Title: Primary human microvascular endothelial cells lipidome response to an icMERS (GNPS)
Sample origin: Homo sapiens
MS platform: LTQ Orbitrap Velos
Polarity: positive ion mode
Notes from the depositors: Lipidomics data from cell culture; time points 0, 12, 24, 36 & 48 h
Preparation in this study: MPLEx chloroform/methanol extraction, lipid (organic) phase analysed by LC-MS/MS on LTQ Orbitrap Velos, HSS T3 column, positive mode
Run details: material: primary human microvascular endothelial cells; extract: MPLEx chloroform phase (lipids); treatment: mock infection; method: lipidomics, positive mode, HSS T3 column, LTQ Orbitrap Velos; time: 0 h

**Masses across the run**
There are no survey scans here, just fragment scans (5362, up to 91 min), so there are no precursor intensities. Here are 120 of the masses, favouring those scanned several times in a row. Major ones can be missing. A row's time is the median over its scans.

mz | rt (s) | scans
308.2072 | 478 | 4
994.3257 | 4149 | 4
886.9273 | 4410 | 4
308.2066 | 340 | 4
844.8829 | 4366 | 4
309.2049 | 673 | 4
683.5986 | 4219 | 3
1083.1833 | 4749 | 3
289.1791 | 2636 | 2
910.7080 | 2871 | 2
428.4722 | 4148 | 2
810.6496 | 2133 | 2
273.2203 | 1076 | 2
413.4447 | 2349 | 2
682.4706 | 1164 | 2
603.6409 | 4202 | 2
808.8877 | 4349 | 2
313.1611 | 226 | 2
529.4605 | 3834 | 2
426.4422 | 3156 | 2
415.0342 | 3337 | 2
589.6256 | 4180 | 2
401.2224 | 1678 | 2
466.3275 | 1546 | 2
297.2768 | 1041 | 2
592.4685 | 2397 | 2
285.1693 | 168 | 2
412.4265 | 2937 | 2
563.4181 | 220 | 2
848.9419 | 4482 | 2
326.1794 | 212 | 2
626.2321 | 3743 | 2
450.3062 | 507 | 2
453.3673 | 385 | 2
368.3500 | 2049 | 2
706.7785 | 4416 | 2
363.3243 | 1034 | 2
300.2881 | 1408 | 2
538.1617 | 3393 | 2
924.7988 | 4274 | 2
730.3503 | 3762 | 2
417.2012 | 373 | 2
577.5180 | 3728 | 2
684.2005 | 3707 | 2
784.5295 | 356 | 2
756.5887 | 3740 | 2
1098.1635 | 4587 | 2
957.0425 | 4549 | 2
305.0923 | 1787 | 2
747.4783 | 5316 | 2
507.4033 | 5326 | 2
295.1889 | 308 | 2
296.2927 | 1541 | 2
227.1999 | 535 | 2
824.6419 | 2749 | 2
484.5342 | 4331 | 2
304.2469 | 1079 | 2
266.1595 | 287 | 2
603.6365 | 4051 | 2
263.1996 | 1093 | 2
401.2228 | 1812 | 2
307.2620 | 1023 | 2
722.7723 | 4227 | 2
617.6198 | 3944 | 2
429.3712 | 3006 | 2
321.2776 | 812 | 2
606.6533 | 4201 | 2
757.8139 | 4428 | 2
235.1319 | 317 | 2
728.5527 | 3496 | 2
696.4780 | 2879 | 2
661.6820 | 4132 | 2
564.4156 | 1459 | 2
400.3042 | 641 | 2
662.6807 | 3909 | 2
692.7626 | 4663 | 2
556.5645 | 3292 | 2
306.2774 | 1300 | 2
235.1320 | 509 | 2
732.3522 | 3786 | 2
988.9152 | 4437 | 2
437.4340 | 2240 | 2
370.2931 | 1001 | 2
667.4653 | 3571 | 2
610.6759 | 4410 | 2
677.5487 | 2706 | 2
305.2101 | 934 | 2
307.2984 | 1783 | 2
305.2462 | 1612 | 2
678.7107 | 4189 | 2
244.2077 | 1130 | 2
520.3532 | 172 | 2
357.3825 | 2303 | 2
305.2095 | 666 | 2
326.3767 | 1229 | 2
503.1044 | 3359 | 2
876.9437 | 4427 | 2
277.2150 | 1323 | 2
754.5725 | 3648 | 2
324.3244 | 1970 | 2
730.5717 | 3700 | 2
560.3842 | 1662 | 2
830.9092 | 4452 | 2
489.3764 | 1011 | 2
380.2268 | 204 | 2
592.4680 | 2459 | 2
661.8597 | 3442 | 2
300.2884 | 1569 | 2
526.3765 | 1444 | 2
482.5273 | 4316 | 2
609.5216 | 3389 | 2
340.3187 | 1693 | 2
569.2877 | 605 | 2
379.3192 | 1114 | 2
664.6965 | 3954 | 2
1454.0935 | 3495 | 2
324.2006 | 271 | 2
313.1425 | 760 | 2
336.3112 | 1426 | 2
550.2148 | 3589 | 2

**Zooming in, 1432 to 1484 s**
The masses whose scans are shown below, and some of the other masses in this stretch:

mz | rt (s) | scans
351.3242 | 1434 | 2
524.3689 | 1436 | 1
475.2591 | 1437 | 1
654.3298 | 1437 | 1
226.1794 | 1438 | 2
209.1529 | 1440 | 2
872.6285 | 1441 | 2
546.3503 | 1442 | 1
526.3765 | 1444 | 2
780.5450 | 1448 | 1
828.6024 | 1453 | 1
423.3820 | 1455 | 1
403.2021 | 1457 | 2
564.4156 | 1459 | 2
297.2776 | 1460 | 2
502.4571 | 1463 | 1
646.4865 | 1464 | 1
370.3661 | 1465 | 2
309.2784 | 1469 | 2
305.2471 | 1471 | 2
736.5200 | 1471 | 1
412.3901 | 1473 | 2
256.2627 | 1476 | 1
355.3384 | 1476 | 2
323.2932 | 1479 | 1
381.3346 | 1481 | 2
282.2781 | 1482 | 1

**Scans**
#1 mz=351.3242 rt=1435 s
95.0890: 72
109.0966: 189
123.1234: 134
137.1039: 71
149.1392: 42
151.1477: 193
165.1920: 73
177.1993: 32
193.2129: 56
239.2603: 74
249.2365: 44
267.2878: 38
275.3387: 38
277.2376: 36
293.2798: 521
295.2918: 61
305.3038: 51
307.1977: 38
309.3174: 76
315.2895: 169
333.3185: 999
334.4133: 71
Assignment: Ion formula C23H43O2+; adduct and structure open. A better scan would help confirm this.

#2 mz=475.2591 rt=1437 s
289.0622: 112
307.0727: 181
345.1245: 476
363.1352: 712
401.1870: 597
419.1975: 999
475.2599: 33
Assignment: Precursor loses C4H8 to 419.1975. Ranked ion formulas (unconfirmed): C27H40O5P+, score 0.57. The first would be C27H39O5P as [M+H]+. Under C27H40O5P+: fragment formulas: 419.1975 C23H32O5P+, 401.1870 C23H30O4P+, 363.1352 C19H24O5P+, 345.1245 C19H22O4P+, 307.0727 C15H16O5P+, 289.0622 C15H14O4P+.

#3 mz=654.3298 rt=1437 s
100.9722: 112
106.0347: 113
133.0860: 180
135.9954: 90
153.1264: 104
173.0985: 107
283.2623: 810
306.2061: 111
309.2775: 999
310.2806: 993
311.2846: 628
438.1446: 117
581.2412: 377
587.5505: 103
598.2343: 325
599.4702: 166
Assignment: Ion C33H54NO8P2+, likely [M+NH4]+ of C33H50O8P2; structure open. A better scan would help confirm this. Estimated probability 0.75.
Peaks:
- m/z 581.2412 C29H43O8P2+
- m/z 438.1446 C17H30NO8P2+
- m/z 309.2775 C20H37O2+
- m/z 306.2061 C18H28NO3+
- m/z 283.2623 C18H35O2+
- m/z 153.1264 C10H17O+
Candidates for C33H50O8P2 [M+NH4]+, with the chance of each:
- CC(C)(C)c1ccc(OP2(=O)OCC3(CO2)COP(=O)(Oc2ccc(C(C)(C)C)cc2C(C)(C)C)OC3)c(C(C)(C)C)c1 0.28
- none of these 0.72

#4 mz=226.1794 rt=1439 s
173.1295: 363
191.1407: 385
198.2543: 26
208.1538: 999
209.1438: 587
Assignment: Ion formula C13H24NO2+; adduct and structure open. A better scan would help confirm this. Some main peaks are unassigned, so the spectrum may be mixed.

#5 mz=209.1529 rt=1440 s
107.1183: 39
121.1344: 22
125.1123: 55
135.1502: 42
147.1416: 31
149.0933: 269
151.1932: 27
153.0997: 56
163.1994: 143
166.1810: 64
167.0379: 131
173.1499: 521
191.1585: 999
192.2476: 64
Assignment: Ion formula C13H21O2+; adduct and structure open. A better scan would help confirm this. Some main peaks are unassigned, so the spectrum may be mixed.

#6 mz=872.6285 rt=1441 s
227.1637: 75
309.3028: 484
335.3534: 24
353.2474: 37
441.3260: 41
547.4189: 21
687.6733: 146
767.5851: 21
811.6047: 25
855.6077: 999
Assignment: Ion formula C44H90NO15+; adduct and structure open. A better scan would help confirm this.

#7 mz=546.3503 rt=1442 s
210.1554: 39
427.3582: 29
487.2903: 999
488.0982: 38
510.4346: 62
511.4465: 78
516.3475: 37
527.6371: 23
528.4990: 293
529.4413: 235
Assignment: Ion formula C26H54NNaO7P+; adduct and structure open. A better scan would help confirm this. Some main peaks are unassigned, so the spectrum may be mixed.

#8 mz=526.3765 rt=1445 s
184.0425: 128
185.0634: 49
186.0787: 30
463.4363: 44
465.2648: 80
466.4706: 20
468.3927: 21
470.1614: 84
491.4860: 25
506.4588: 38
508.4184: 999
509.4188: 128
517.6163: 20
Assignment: Tentative composition C26H55NO7P+. What was isolated is the M+2 isotope of that ion.

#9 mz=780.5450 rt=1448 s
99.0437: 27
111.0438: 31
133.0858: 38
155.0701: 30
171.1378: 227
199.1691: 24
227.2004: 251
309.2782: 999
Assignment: Ion C40H78NO13+, likely [M+NH4]+ of C40H74O13; structure open. Estimated probability 0.83.
Peaks:
- m/z 309.2782 C20H37O2+
- m/z 227.2004 C14H27O2+
- m/z 171.1378 C10H19O2+
Candidates for C40H74O13 [M+NH4]+, with the chance of each:
- CCCCCCCCC=CCCCCCCCC(=O)OCCOCCOCCOCCOCCOCCOCCOCCOC(=O)CCCCC(=O)O (in silico) 0.19
- none of these 0.81

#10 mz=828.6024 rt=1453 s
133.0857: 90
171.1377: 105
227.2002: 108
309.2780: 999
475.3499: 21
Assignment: [M+NH4]+ of C42H82O14; a weak lead is CCCCCCCCC=CCCCCCCCC(=O)OCCOCCOCCOCCOCCOCCOCCOCCOCCOCCOCCOCCO or something close to it. Estimated probability 0.51.
Peaks:
- m/z 309.2780 C20H37O2+
- m/z 227.2002 C14H27O2+
- m/z 171.1377 C10H19O2+
- m/z 133.0857 C6H13O3+
Candidates for C42H82O14 [M+NH4]+, with the chance of each:
- CCCCCCCCC=CCCCCCCCC(=O)OCCOCCOCCOCCOCCOCCOCCOCCOCCOCCOCCOCCO 0.45
- CCCCCCCCC=CCCCCCCCC(=O)C(O)COCCOCCOCCOCCOCCOCCOCCOCCOCCOCCOCCO 0.13
- none of these 0.42

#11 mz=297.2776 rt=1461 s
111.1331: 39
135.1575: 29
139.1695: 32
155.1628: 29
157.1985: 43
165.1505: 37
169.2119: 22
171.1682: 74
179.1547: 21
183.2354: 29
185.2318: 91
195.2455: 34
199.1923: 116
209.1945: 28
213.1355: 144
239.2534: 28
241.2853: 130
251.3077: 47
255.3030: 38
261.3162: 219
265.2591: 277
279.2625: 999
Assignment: Tentative composition C19H37O2+. Some main peaks are unassigned, so the spectrum may be mixed.

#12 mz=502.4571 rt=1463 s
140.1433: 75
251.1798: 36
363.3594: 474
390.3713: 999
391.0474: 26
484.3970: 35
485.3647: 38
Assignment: Fragments with one fitting formula: 140.1433 C9H18N+. Ranked ion formulas (unconfirmed): C33H60NO2+, score 0.49.

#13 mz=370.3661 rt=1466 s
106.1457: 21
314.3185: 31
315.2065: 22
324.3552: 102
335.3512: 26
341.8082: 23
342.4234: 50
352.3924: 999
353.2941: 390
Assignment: Ion formula C23H48NO2+; adduct and structure open. A better scan would help confirm this. Some main peaks are unassigned, so the spectrum may be mixed.

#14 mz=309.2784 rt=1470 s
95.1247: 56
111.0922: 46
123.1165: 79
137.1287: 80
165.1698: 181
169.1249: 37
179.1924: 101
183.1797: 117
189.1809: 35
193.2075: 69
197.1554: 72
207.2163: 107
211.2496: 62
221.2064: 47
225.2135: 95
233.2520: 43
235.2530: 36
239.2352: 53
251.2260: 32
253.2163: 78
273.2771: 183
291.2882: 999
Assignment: Tentative composition C20H37O2+. Some main peaks are unassigned, so the spectrum may be mixed.

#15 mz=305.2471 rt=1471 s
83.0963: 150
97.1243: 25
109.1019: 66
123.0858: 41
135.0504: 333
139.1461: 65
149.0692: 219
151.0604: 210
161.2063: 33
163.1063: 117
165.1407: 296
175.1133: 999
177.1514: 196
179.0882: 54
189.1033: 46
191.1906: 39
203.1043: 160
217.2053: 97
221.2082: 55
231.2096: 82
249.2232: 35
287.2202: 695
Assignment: Ion formula C20H33O2+; adduct and structure open. A better scan would help confirm this. Some main peaks are unassigned, so the spectrum may be mixed.

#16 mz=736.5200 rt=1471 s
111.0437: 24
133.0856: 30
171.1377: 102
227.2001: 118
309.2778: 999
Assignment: Ion C38H74NO12+, likely [M+NH4]+ of C38H70O12; structure open. Estimated probability 0.76.
Peaks:
- m/z 309.2778 C20H37O2+
- m/z 227.2001 C14H27O2+
- m/z 171.1377 C10H19O2+
Candidates for C38H70O12 [M+NH4]+, with the chance of each:
- CCCCCCCCC=CCCCCCCCC(=O)OCCOCCOCCOCCOCCOCCOCCOC(=O)CCCCC(=O)O (in silico) 0.20
- none of these 0.80

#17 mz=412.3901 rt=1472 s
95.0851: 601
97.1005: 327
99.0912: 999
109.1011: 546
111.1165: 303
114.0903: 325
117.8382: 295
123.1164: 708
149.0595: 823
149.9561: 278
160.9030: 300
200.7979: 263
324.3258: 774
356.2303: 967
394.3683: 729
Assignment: Tentative composition C24H50N3O2+. A better scan would help confirm this. Estimated probability 0.51.
Peaks:
- m/z 324.3258 C21H42NO+
- m/z 149.0595 C9H9O2+
- m/z 123.1164 C9H15+
- m/z 114.0903 C6H12NO+
- m/z 111.1165 C8H15+
- m/z 109.1011 C8H13+
- m/z 99.0912 C5H11N2+
- m/z 97.1005 C7H13+
- m/z 95.0851 C7H11+

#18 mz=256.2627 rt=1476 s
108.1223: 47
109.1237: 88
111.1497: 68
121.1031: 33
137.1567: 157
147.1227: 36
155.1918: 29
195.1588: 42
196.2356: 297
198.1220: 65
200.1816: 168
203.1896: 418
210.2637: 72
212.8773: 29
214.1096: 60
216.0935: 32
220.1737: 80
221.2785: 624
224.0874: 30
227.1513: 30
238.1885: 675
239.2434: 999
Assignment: Tentative composition C16H34NO+. Some main peaks are unassigned, so the spectrum may be mixed.

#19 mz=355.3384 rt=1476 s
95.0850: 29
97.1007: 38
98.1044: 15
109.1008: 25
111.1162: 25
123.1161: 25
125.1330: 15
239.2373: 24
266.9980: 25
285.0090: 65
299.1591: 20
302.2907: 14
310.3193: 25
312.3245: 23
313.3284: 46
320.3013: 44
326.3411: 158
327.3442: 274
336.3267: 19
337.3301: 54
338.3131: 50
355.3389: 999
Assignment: Precursor loses NH3 to 338.3131, CO to 327.3442, H2O + NH3 to 320.3013, C2H2O to 313.3284. Fragments with one fitting formula: 125.1330 C9H17+, 123.1161 C9H15+, 111.1162 C8H15+, 109.1008 C8H13+, 97.1007 C7H13+, 95.0850 C7H11+.

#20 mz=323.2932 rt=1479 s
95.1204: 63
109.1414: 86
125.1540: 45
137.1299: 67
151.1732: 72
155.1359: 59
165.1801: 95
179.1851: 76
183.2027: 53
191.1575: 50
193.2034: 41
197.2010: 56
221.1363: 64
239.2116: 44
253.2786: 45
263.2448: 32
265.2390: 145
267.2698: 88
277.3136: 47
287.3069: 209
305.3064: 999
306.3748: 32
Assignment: Tentative composition C21H39O2+. A better scan would help confirm this. Some main peaks are unassigned, so the spectrum may be mixed.

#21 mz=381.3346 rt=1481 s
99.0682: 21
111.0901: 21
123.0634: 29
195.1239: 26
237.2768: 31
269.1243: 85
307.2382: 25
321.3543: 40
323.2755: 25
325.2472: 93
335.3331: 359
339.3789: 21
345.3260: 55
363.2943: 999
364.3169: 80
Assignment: Ion formula C24H45O3+; adduct and structure open. A better scan would help confirm this. Some main peaks are unassigned, so the spectrum may be mixed.

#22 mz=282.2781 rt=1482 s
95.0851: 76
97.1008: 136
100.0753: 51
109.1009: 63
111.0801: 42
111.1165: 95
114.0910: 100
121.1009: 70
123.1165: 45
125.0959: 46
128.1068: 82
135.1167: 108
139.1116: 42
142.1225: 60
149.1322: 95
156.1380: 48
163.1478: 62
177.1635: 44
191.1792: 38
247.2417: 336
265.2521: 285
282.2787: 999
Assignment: A weak lead: FA 18:1 amide, C18H35NO, [M+H]+. Estimated probability 0.53.
Peaks:
- m/z 282.2787 precursor
- m/z 265.2521 C18H33O+
- m/z 247.2417 C18H31+
- m/z 156.1380 C9H18NO+
- m/z 149.1322 C11H17+
- m/z 142.1225 C8H16NO+
- m/z 139.1116 C9H15O+
- m/z 135.1167 C10H15+
- m/z 128.1068 C7H14NO+
- m/z 125.0959 C8H13O+
- m/z 123.1165 C9H15+
- m/z 121.1009 C9H13+
- m/z 114.0910 C6H12NO+
- m/z 111.1165 C8H15+
- m/z 111.0801 C7H11O+
- m/z 109.1009 C8H13+
- m/z 100.0753 C5H10NO+
- m/z 97.1008 C7H13+
- m/z 95.0851 C7H11+

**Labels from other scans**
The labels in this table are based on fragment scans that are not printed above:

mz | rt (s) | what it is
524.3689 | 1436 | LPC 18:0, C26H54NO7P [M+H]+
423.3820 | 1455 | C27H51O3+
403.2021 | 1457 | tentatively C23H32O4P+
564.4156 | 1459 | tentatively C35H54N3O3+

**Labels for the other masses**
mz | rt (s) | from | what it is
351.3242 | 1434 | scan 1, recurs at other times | probably C23H43O2+ (perhaps background, or a peak's tail)
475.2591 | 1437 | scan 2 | no label
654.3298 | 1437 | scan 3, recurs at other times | probably C33H50O8P2 [M+NH4]+ (perhaps background, or a peak's tail)
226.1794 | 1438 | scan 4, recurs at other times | probably C13H24NO2+ (the spectrum may be mixed) (perhaps background, or a peak's tail)
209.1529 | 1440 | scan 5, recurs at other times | probably C13H21O2+ (the spectrum may be mixed) (perhaps background, or a peak's tail)
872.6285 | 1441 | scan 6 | probably C44H90NO15+
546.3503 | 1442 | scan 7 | probably C26H54NNaO7P+ (the spectrum may be mixed)
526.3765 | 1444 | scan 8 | perhaps an isotope peak of C26H55NO7P+
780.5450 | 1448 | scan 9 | probably C40H74O13 [M+NH4]+
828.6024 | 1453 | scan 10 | tentatively CCCCCCCCC=CCCCCCCCC(=O)OCCOCCOCCOCCOCCOCCOCCOCCOCCOCCOCCOCCO or an isomer, C42H82O14 [M+NH4]+, usually a lab contaminant
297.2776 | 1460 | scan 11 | tentatively C19H37O2+ (the spectrum may be mixed)
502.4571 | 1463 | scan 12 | no label
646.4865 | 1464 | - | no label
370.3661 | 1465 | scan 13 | probably C23H48NO2+ (the spectrum may be mixed)
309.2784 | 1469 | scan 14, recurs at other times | tentatively C20H37O2+ (the spectrum may be mixed) (perhaps background, or a peak's tail)
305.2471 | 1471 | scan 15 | probably C20H33O2+ (the spectrum may be mixed)
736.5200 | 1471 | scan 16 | probably C38H70O12 [M+NH4]+
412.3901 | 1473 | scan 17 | tentatively C24H50N3O2+
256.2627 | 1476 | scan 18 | tentatively C16H34NO+ (the spectrum may be mixed)
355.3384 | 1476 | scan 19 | no label
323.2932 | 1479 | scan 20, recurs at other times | tentatively C21H39O2+ (the spectrum may be mixed) (perhaps background, or a peak's tail)
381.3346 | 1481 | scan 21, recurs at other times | probably C24H45O3+ (the spectrum may be mixed) (perhaps background, or a peak's tail)
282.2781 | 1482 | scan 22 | tentatively FA 18:1 amide, C18H35NO [M+H]+, usually a lab contaminant